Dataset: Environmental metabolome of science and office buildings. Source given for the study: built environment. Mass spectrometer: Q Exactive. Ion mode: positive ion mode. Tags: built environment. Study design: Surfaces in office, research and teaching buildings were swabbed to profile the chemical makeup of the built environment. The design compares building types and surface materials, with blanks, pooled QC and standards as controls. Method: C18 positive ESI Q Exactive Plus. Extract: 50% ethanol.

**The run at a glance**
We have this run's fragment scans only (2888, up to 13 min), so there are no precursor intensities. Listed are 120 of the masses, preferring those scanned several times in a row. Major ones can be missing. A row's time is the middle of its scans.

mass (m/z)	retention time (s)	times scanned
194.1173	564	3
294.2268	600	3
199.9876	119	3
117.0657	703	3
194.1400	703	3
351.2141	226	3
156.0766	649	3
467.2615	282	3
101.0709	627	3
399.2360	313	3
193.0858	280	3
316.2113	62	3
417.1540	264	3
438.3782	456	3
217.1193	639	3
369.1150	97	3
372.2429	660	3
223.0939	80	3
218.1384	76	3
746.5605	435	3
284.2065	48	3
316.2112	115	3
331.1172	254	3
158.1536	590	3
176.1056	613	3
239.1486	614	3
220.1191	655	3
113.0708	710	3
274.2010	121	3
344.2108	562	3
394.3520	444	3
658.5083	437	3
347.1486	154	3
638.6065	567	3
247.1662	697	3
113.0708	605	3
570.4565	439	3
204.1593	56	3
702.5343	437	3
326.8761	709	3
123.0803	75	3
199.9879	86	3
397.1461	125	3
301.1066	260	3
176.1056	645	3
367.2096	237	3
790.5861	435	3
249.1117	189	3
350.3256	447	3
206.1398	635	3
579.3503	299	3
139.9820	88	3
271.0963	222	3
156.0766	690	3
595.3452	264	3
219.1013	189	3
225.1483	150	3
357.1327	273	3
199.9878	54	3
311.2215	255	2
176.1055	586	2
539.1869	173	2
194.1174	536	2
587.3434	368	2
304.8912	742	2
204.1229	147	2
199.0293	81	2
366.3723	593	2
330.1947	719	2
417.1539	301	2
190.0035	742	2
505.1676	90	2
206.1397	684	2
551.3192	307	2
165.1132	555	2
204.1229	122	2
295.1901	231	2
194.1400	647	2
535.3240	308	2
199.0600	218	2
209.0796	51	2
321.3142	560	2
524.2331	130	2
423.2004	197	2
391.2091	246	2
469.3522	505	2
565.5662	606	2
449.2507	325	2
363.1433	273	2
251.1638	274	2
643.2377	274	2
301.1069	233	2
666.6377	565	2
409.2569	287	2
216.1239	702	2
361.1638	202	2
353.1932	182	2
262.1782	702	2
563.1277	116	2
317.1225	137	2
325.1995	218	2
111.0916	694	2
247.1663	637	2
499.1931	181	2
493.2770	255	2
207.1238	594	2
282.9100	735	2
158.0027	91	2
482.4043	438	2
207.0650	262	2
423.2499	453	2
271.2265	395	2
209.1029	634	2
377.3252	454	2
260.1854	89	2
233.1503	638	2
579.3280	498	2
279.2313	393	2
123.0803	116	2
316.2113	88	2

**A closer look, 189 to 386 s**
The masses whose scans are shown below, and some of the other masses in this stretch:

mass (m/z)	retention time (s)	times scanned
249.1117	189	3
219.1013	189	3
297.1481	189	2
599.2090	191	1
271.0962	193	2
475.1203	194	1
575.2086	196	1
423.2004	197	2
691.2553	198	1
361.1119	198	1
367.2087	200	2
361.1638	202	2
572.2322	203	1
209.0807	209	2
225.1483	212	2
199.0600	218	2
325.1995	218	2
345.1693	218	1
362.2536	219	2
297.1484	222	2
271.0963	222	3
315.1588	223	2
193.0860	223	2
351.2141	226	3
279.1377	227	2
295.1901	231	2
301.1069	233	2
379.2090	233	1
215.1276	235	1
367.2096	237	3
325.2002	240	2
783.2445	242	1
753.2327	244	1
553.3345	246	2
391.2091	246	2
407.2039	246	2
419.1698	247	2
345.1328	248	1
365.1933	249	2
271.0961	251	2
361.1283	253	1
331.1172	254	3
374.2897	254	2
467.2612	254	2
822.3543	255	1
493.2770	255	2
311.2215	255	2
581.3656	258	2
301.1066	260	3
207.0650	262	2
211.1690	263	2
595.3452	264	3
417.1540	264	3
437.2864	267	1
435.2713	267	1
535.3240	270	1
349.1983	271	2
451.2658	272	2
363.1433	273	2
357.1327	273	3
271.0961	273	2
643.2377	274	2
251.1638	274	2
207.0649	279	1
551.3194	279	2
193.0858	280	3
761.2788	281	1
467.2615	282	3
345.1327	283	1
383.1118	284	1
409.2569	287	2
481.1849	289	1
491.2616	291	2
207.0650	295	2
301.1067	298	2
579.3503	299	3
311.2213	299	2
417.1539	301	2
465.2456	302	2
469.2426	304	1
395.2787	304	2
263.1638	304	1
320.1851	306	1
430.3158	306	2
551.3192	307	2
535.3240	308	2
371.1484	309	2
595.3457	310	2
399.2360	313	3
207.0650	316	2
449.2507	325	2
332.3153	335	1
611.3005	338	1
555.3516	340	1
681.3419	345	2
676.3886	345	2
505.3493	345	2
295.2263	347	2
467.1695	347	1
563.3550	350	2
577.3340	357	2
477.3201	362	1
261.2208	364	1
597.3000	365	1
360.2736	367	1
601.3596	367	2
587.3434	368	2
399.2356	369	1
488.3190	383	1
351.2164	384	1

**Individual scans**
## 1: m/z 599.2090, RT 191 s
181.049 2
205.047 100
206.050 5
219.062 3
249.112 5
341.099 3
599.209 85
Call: C29H36NaO12+; most likely C29H36O12 as [M+Na]+. No structure assigned. Confidence 0.99.
Peak formulas, by exact mass: 205.047 = C9H10NaO4+; 249.112 = C14H17O4+; 599.209 = C29H36NaO12+ precursor

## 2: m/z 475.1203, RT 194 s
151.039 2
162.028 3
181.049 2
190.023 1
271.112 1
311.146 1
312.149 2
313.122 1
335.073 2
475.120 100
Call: [M+Na]+ of C21H24O11; a weak lead is COc1cc(C(=O)OCC2OC(Oc3ccc(O)cc3OC)C(O)C(O)C2O)ccc1O or something close to it. Confidence 0.52.
Peak formulas, by exact mass: 151.039 = C8H7O3+; 162.028 = C7H7NaO3+•; 181.049 = C9H9O4+; 190.023 = C8H7NaO4+•; 271.112 = C20H15O+; 335.073 = C14H16NaO8+; 475.120 = C21H24NaO11+ precursor
Candidates for C21H24O11 [M+Na]+, with the chance of each: COc1cc(C(=O)OCC2OC(Oc3ccc(O)cc3OC)C(O)C(O)C2O)ccc1O: 18%; COc1cc(OC2OC(COC(=O)c3ccc(O)c(OC)c3)C(O)C(O)C2O)ccc1O: 5%; other: 77%

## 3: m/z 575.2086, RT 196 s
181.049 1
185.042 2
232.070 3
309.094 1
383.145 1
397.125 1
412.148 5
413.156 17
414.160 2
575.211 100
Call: C27H36NaO12+; most likely C27H36O12 as [M+Na]+. No structure assigned. Confidence 0.98.
Peak formulas, by exact mass: 181.049 = C9H9O4+; 185.042 = C6H10NaO5+; 232.070 = C11H13NaO4+•; 309.094 = C13H18NaO7+; 383.145 = C20H24NaO6+; 397.125 = C20H22NaO7+; 412.148 = C21H25NaO7+•; 413.156 = C21H26NaO7+; 575.211 = C27H36NaO12+ precursor

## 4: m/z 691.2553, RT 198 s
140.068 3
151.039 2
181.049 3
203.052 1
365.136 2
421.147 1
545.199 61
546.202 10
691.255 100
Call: C32H44NaO15+; most likely C32H44O15 as [M+Na]+. No structure assigned. Confidence 0.78.
Peak formulas, by exact mass: 181.049 = C9H9O4+; 545.199 = C26H34NaO11+; 691.255 = C32H44NaO15+ precursor

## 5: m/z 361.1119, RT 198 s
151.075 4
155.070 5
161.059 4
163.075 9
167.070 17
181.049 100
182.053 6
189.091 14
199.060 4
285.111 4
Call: C15H21O10+; most likely C15H20O10 as [M+H]+. No structure assigned. Confidence 0.94.
Peak formulas, by exact mass: 155.070 = C8H11O3+; 161.059 = C10H9O2+; 163.075 = C10H11O2+; 167.070 = C9H11O3+; 181.049 = C9H9O4+; 189.091 = C12H13O2+; 199.060 = C9H11O5+
Candidates for C15H20O10 [M+H]+, with the chance of each: COc1cc(C(=O)OCC2OC(O)C(O)C(O)C2O)cc(OC)c1O: 29%; Benzoic acid + 1O, 2MeO, O-Hex, COc1cc(C(=O)OC2OC(CO)C(O)C(O)C2O)cc(OC)c1O: 3%; syringoylglucose, COc1cc(C(=O)C(=O)C(O)C(O)C(O)C(O)CO)cc(OC)c1O: 3%; other: 65%

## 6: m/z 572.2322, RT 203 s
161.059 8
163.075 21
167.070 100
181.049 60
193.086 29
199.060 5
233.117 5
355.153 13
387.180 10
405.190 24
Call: C26H38NO13+; most likely C26H34O13 as [M+NH4]+. No structure assigned. Confidence 0.93.
Peak formulas, by exact mass: 161.059 = C10H9O2+; 163.075 = C10H11O2+; 167.070 = C9H11O3+; 181.049 = C9H9O4+; 193.086 = C11H13O3+; 199.060 = C9H11O5+; 233.117 = C14H17O3+; 387.180 = C22H27O6+; 405.190 = C22H29O7+

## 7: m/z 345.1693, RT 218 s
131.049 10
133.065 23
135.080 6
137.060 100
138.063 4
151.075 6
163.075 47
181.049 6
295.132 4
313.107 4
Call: C20H25O5+; most likely C20H24O5 as [M+H]+. No structure assigned. Confidence 0.97.
Peak formulas, by exact mass: 131.049 = C9H7O+; 133.065 = C9H9O+; 135.080 = C9H11O+; 137.060 = C8H9O2+; 151.075 = C9H11O2+; 163.075 = C10H11O2+; 181.049 = C9H9O4+
Candidates, with the chance of each: Secoisolariciresinol, COc1cc(CC(CO)C(CO)Cc2ccc(O)c(OC)c2)ccc1O as [M+H-H2O]+: 12%; 3,4-Divanillyltetrahydrofuran, COc1cc(CC2COCC2Cc2ccc(O)c(OC)c2)ccc1O as [M+H]+: 3%; other: 85%

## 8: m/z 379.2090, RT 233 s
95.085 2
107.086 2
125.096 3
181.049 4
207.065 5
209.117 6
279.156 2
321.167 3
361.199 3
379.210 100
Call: The ion is C19H32NaO6+. Another ion of the same compound would help confirm this. Confidence 0.92.
Peak formulas, by exact mass: 95.085 = C7H11+; 107.086 = C8H11+; 125.096 = C8H13O+; 181.049 = C9H9O4+; 207.065 = C11H11O4+; 209.117 = C12H17O3+; 279.156 = C14H24NaO4+; 321.167 = C16H26NaO5+ (C3H6O lost); 361.199 = C19H30NaO5+ (H2O lost); 379.210 = C19H32NaO6+ precursor

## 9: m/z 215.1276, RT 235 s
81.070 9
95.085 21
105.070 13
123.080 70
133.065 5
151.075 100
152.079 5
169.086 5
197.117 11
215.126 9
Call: The ion is C11H19O4+. Confidence 1.00.
Peak formulas, by exact mass: 81.070 = C6H9+; 95.085 = C7H11+; 105.070 = C8H9+; 123.080 = C8H11O+ (C3H8O3 lost); 133.065 = C9H9O+; 151.075 = C9H11O2+; 169.086 = C9H13O3+ (C2H6O lost); 197.117 = C11H17O3+ (H2O lost); 215.126 = C11H19O4+ precursor

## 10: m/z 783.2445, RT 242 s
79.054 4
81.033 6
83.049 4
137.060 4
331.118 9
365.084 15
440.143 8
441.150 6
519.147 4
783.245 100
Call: C37H44NaO17+; most likely C37H44O17 as [M+Na]+. No structure assigned. Confidence 0.93.
Peak formulas, by exact mass: 79.054 = C6H7+; 81.033 = C5H5O+; 83.049 = C5H7O+; 137.060 = C8H9O2+; 331.118 = C18H19O6+; 365.084 = C15H18NaO9+; 440.143 = C22H25NaO8+•; 441.150 = C22H26NaO8+; 519.147 = C23H28NaO12+; 783.245 = C37H44NaO17+ precursor
Candidates for C37H44O17 [M+Na]+, with the chance of each: COc1cc(C(=O)OCC2OC(Oc3c(OC)cc(C4OCC5C(c6cc(OC)c(O)c(OC)c6)OCC45)cc3OC)C(O)C(O)C2O)cc(OC)c1O (in silico): 18%; other: 82%

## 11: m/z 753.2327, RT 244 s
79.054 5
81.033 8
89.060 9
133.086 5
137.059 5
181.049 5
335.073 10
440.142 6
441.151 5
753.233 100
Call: By mass alone: 133.086 C6H13O3+, 89.060 C4H9O2+, 81.033 C5H5O+, 79.054 C6H7+.

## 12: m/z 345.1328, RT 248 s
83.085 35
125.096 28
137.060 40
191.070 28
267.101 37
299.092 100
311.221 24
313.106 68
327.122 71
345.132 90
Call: C19H21O6+; most likely C19H20O6 as [M+H]+. No structure assigned. Confidence 0.96.
Peak formulas, by exact mass: 83.085 = C6H11+; 125.096 = C8H13O+; 137.060 = C8H9O2+; 191.070 = C11H11O3+; 267.101 = C17H15O3+ (C2H6O3 lost); 299.092 = C17H15O5+ (C2H6O lost); 313.106 = C18H17O5+ (CH4O lost); 327.122 = C19H19O5+ (H2O lost); 345.132 = C19H21O6+ precursor

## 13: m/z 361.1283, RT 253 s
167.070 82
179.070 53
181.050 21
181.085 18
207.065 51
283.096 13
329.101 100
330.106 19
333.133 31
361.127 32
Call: C19H21O7+; most likely C19H20O7 as [M+H]+. No structure assigned. Confidence 0.75.
Peak formulas, by exact mass: 167.070 = C9H11O3+; 179.070 = C10H11O3+; 181.050 = C9H9O4+; 181.085 = C10H13O3+; 207.065 = C11H11O4+; 283.096 = C17H15O4+ (C2H6O3 lost); 329.101 = C18H17O6+ (CH4O lost); 333.133 = C18H21O6+ (CO lost); 361.127 = C19H21O7+ precursor

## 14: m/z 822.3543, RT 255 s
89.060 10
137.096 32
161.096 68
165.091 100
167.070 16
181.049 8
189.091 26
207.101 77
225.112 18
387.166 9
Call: By mass alone: 137.096 C9H13O+, 89.060 C4H9O2+.

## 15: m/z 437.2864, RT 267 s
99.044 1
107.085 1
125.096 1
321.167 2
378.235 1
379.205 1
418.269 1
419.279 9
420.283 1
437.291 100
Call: By mass alone: 125.096 C8H13O+, 107.085 C8H11+, 99.044 C5H7O2+.

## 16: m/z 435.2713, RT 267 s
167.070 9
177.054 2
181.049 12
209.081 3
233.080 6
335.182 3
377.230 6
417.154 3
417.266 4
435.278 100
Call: Ranked ion formulas (unconfirmed): C23H40NaO6+, score 0.19.

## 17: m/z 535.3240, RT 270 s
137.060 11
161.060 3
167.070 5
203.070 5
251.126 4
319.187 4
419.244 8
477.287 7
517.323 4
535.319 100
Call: By mass alone: 137.060 C8H9O2+.

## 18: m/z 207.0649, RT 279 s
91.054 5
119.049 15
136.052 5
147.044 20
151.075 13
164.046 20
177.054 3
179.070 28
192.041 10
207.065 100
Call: Level 3: related to the [M+H-H2O]+ ion of 3,4-Dimethoxycinnamic acid, COc1ccc(C=CC(=O)O)cc1OC, with +O (+15.9949 Da). Ion formula C11H11O4+. The scaffold is a hypothesis.
Peak formulas, by exact mass: 91.054 = C7H7+; 119.049 = C8H7O+ (C3H4O3 lost); 136.052 = C8H8O2+•; 147.044 = C9H7O2+ (C2H4O2 lost); 151.075 = C9H11O2+ (C2O2 lost); 164.046 = C9H8O3+•; 177.054 = C10H9O3+ (CH2O lost); 179.070 = C10H11O3+ (CO lost); 192.041 = C10H8O4+•; 207.065 = C11H11O4+ precursor

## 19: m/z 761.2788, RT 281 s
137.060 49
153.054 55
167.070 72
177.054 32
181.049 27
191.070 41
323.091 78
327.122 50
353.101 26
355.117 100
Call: C41H45O14+; most likely C41H44O14 as [M+H]+. No structure assigned. Confidence 0.77.
Peak formulas, by exact mass: 137.060 = C8H9O2+; 153.054 = C8H9O3+; 167.070 = C9H11O3+; 177.054 = C10H9O3+; 181.049 = C9H9O4+; 191.070 = C11H11O3+; 323.091 = C19H15O5+; 327.122 = C19H19O5+; 353.101 = C20H17O6+; 355.117 = C20H19O6+

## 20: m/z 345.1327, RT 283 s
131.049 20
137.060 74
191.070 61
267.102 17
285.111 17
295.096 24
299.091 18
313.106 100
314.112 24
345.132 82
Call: The ion is C19H21O6+. Confidence 0.99.
Peak formulas, by exact mass: 131.049 = C9H7O+; 137.060 = C8H9O2+; 191.070 = C11H11O3+; 267.102 = C17H15O3+ (C2H6O3 lost); 285.111 = C17H17O4+ (C2H4O2 lost); 295.096 = C18H15O4+; 299.091 = C17H15O5+ (C2H6O lost); 313.106 = C18H17O5+ (CH4O lost); 345.132 = C19H21O6+ precursor

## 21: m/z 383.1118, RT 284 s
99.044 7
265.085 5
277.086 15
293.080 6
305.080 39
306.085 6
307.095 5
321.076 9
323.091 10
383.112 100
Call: The ion is C21H19O7+. Confidence 1.00.
Peak formulas, by exact mass: 99.044 = C5H7O2+; 265.085 = C17H13O3+; 277.086 = C18H13O3+; 293.080 = C18H13O4+ (C3H6O3 lost); 305.080 = C19H13O4+ (C2H6O3 lost); 307.095 = C19H15O4+ (C2H4O3 lost); 321.076 = C19H13O5+ (C2H6O2 lost); 323.091 = C19H15O5+ (C2H4O2 lost); 383.112 = C21H19O7+ precursor

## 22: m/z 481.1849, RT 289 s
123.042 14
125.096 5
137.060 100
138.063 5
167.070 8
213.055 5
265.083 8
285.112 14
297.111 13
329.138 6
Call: Tentative composition C27H29O8+. Confidence 0.63.
Peak formulas, by exact mass: 125.096 = C8H13O+; 137.060 = C8H9O2+; 167.070 = C9H11O3+; 213.055 = C13H9O3+; 285.112 = C17H17O4+; 297.111 = C18H17O4+; 329.138 = C19H21O5+

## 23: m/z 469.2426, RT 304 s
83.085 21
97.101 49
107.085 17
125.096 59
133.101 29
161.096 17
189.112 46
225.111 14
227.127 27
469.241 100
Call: Tentative composition C24H37O9+. Confidence 0.57.
Peak formulas, by exact mass: 83.085 = C6H11+; 97.101 = C7H13+; 107.085 = C8H11+; 125.096 = C8H13O+; 133.101 = C10H13+; 161.096 = C11H13O+; 189.112 = C9H17O4+; 225.111 = C12H17O4+; 227.127 = C12H19O4+; 469.241 = C24H37O9+ precursor

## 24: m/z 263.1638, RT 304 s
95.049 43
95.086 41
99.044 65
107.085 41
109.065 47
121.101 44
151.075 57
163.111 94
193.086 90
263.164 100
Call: The ion is C16H23O3+. Confidence 1.00.
Peak formulas, by exact mass: 95.049 = C6H7O+; 95.086 = C7H11+; 99.044 = C5H7O2+; 107.085 = C8H11+; 109.065 = C7H9O+; 121.101 = C9H13+; 151.075 = C9H11O2+; 163.111 = C11H15O+; 193.086 = C11H13O3+ (C5H10 lost); 263.164 = C16H23O3+ precursor

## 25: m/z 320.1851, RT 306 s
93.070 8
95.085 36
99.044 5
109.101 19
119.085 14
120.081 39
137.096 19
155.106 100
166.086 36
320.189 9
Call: C18H26NO4+; most likely C18H25NO4 as [M+H]+. No structure assigned. Confidence 0.96.
Peak formulas, by exact mass: 93.070 = C7H9+; 95.085 = C7H11+; 99.044 = C5H7O2+; 109.101 = C8H13+; 119.085 = C9H11+; 120.081 = C8H10N+; 137.096 = C9H13O+; 155.106 = C9H15O2+; 166.086 = C9H12NO2+

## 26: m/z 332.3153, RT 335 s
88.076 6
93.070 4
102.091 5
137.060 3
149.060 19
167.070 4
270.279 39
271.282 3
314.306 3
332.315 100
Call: Tentative composition C19H42NO3+. Confidence 0.77.
Peak formulas, by exact mass: 93.070 = C7H9+; 270.279 = C17H36NO+ (C2H6O2 lost); 314.306 = C19H40NO2+ (H2O lost); 332.315 = C19H42NO3+ precursor

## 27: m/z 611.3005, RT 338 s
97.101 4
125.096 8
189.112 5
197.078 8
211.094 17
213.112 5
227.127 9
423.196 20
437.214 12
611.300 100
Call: Tentative composition C29H48NaO12+. Confidence 0.88.
Peak formulas, by exact mass: 97.101 = C7H13+; 125.096 = C8H13O+; 189.112 = C9H17O4+; 197.078 = C8H14NaO4+; 211.094 = C9H16NaO4+; 213.112 = C11H17O4+; 227.127 = C12H19O4+; 437.214 = C21H34NaO8+; 611.300 = C29H48NaO12+ precursor

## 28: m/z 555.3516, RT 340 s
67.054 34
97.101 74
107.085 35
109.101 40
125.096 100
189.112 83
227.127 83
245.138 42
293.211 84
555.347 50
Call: Tentative composition C30H51O9+. Confidence 0.78.
Peak formulas, by exact mass: 67.054 = C5H7+; 97.101 = C7H13+; 107.085 = C8H11+; 109.101 = C8H13+; 125.096 = C8H13O+; 189.112 = C9H17O4+; 227.127 = C12H19O4+; 245.138 = C12H21O5+; 293.211 = C18H29O3+; 555.347 = C30H51O9+ precursor

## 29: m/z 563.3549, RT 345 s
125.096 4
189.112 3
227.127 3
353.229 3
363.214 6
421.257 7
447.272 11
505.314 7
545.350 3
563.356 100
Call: C30H52NaO8+; most likely C30H52O8 as [M+Na]+. No structure assigned. Confidence 0.98.
Peak formulas, by exact mass: 125.096 = C8H13O+; 189.112 = C9H17O4+; 227.127 = C12H19O4+; 353.229 = C18H34NaO5+; 363.214 = C19H32NaO5+; 447.272 = C24H40NaO6+; 505.314 = C27H46NaO7+ (C3H6O lost); 563.356 = C30H52NaO8+ precursor

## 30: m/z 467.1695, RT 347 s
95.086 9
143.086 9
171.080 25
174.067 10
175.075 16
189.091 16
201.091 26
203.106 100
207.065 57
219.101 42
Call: Precursor ion composition C26H27O8+; no structure assigned.
Peak formulas, by exact mass: 95.086 = C7H11+; 143.086 = C11H11+; 171.080 = C12H11O+; 175.075 = C11H11O2+; 189.091 = C12H13O2+; 201.091 = C13H13O2+; 203.106 = C13H15O2+; 207.065 = C11H11O4+; 219.101 = C13H15O3+

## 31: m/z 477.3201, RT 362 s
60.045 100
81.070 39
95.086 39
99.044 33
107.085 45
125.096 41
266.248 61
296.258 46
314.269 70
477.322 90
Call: Tentative composition C28H45O6+. Another ion of the same compound would help confirm this. Confidence 0.72.
Peak formulas, by exact mass: 81.070 = C6H9+; 95.086 = C7H11+; 99.044 = C5H7O2+; 107.085 = C8H11+; 125.096 = C8H13O+; 477.322 = C28H45O6+ precursor

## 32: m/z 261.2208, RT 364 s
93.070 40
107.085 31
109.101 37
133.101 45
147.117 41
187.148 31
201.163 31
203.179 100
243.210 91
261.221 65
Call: The ion is C18H29O+. Confidence 1.00.
Peak formulas, by exact mass: 93.070 = C7H9+; 107.085 = C8H11+; 109.101 = C8H13+; 133.101 = C10H13+; 147.117 = C11H15+; 187.148 = C14H19+ (C4H10O lost); 201.163 = C15H21+ (C3H8O lost); 203.179 = C15H23+ (C3H6O lost); 243.210 = C18H27+ (H2O lost); 261.221 = C18H29O+ precursor

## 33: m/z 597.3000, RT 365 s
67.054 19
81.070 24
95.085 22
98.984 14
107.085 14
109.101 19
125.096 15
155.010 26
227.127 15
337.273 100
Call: Tentatively the lipid LPI 18:2 (C27H49O12P, [M+H]+). Confidence 0.58.
Peak formulas, by exact mass: 67.054 = C5H7+; 81.070 = C6H9+; 95.085 = C7H11+; 98.984 = H4O4P+; 107.085 = C8H11+; 109.101 = C8H13+; 125.096 = C8H13O+; 155.010 = C3H8O5P+; 227.127 = C12H19O4+; 337.273 = C21H37O3+

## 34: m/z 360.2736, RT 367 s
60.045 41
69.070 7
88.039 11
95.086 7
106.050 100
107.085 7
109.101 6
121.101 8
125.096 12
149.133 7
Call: C19H38NO5+; most likely C19H37NO5 as [M+H]+. No structure assigned. Confidence 0.98. Likely class: Carboxylic acids and derivatives.
Peak formulas, by exact mass: 60.045 = C2H6NO+; 69.070 = C5H9+; 88.039 = C3H6NO2+; 95.086 = C7H11+; 106.050 = C3H8NO3+; 107.085 = C8H11+; 109.101 = C8H13+; 121.101 = C9H13+; 125.096 = C8H13O+; 149.133 = C11H17+

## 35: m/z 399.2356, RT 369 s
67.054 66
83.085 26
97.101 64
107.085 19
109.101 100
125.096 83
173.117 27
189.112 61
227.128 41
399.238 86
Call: The ion is C21H35O7+. May be an in-source fragment. Confidence 0.94.
Peak formulas, by exact mass: 67.054 = C5H7+; 83.085 = C6H11+; 97.101 = C7H13+; 107.085 = C8H11+; 109.101 = C8H13+; 125.096 = C8H13O+; 173.117 = C9H17O3+; 189.112 = C9H17O4+; 227.128 = C12H19O4+; 399.238 = C21H35O7+ precursor

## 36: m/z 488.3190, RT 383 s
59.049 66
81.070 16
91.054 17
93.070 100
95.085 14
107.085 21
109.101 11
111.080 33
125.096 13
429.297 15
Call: Formula C25H42O8 ([M+NH4]+), rings plus double bonds: 5. No structure assigned.
Peak formulas, by exact mass: 59.049 = C3H7O+; 81.070 = C6H9+; 91.054 = C7H7+; 93.070 = C7H9+; 95.085 = C7H11+; 107.085 = C8H11+; 109.101 = C8H13+; 111.080 = C7H11O+; 125.096 = C8H13O+

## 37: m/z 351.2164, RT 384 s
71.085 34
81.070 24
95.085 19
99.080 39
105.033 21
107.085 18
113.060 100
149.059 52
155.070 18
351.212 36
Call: The ion is C20H31O5+. Confidence 0.99.
Peak formulas, by exact mass: 71.085 = C5H11+; 81.070 = C6H9+; 95.085 = C7H11+; 99.080 = C6H11O+; 105.033 = C7H5O+; 107.085 = C8H11+; 113.060 = C6H9O2+; 149.059 = C9H9O2+; 155.070 = C8H11O3+

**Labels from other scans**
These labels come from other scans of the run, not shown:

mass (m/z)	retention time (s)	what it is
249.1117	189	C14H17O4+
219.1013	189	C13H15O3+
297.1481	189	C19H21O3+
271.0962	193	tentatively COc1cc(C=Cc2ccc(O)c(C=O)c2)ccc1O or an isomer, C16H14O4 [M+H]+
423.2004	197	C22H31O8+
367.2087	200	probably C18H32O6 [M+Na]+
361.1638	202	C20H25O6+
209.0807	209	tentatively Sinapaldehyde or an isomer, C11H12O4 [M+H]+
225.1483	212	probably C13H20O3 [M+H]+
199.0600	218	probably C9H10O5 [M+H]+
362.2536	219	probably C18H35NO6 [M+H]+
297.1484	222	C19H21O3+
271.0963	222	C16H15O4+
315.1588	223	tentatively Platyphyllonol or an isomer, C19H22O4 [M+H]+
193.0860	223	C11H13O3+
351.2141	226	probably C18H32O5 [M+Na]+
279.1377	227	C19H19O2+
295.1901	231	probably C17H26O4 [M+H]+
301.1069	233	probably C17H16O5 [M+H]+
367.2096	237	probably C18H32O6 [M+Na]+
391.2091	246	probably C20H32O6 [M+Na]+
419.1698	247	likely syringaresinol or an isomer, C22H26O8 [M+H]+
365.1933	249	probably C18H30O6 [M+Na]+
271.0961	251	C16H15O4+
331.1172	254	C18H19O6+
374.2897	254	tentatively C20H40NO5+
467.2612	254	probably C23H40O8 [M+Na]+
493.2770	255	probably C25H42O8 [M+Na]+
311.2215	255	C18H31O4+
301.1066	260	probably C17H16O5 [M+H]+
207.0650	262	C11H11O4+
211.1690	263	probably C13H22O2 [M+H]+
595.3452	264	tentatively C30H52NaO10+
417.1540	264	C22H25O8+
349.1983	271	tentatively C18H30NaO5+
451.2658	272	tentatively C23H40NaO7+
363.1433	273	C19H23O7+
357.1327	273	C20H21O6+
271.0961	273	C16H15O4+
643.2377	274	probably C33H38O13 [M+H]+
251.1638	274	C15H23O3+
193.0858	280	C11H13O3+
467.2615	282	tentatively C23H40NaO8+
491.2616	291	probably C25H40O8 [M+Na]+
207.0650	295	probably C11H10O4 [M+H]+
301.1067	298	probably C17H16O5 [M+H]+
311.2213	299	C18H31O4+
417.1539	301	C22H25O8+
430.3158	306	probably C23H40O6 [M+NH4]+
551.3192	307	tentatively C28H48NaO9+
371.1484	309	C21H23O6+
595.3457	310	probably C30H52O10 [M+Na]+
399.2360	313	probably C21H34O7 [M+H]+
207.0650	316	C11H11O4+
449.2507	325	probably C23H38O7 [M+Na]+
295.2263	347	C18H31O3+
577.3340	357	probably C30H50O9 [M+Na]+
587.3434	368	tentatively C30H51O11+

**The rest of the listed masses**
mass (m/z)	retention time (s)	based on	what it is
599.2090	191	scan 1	probably C29H36O12 [M+Na]+
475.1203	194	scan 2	tentatively COc1cc(C(=O)OCC2OC(Oc3ccc(O)cc3OC)C(O)C(O)C2O)ccc1O or an isomer, C21H24O11 [M+Na]+
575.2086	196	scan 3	probably C27H36O12 [M+Na]+
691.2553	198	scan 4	probably C32H44O15 [M+Na]+
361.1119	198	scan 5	probably C15H20O10 [M+H]+
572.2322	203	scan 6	probably C26H34O13 [M+NH4]+
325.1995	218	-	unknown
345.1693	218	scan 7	probably C20H24O5 [M+H]+
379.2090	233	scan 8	probably C19H32NaO6+
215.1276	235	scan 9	C11H19O4+
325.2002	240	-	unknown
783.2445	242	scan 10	probably C37H44O17 [M+Na]+
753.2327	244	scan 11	unknown
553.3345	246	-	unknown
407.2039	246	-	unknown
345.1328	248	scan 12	probably C19H20O6 [M+H]+
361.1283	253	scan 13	probably C19H20O7 [M+H]+
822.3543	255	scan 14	unknown
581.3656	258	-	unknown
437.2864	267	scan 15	unknown
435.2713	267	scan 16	unknown
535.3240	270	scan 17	unknown
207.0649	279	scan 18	C11H11O4+
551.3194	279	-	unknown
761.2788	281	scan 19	probably C41H44O14 [M+H]+
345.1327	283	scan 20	C19H21O6+
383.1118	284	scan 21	C21H19O7+
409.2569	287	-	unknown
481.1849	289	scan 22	tentatively C27H29O8+
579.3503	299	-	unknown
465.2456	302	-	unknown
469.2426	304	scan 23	tentatively C24H37O9+
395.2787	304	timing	probably [M+H-H2O]+ of the molecule that gives 430.3158 (C23H40O6)
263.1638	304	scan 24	C16H23O3+
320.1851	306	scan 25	probably C18H25NO4 [M+H]+
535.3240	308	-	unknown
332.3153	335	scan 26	tentatively C19H42NO3+
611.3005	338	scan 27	tentatively C29H48NaO12+
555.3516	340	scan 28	tentatively C30H51O9+
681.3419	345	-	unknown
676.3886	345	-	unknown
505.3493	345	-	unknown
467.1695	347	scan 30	C26H27O8+
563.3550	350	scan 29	probably C30H52O8 [M+Na]+
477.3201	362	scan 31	tentatively C28H45O6+
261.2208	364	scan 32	C18H29O+
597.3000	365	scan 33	tentatively LPI 18:2, C27H49O12P [M+H]+
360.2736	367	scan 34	probably C19H37NO5 [M+H]+
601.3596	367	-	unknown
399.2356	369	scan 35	probably C21H35O7+
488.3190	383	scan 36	probably C25H42O8 [M+NH4]+
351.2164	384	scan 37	C20H31O5+

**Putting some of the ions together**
- At 306 s, 2 masses probably come from one molecule, C23H40O6: 430.3158 [M+NH4]+ and 395.2787 [M+H-H2O]+.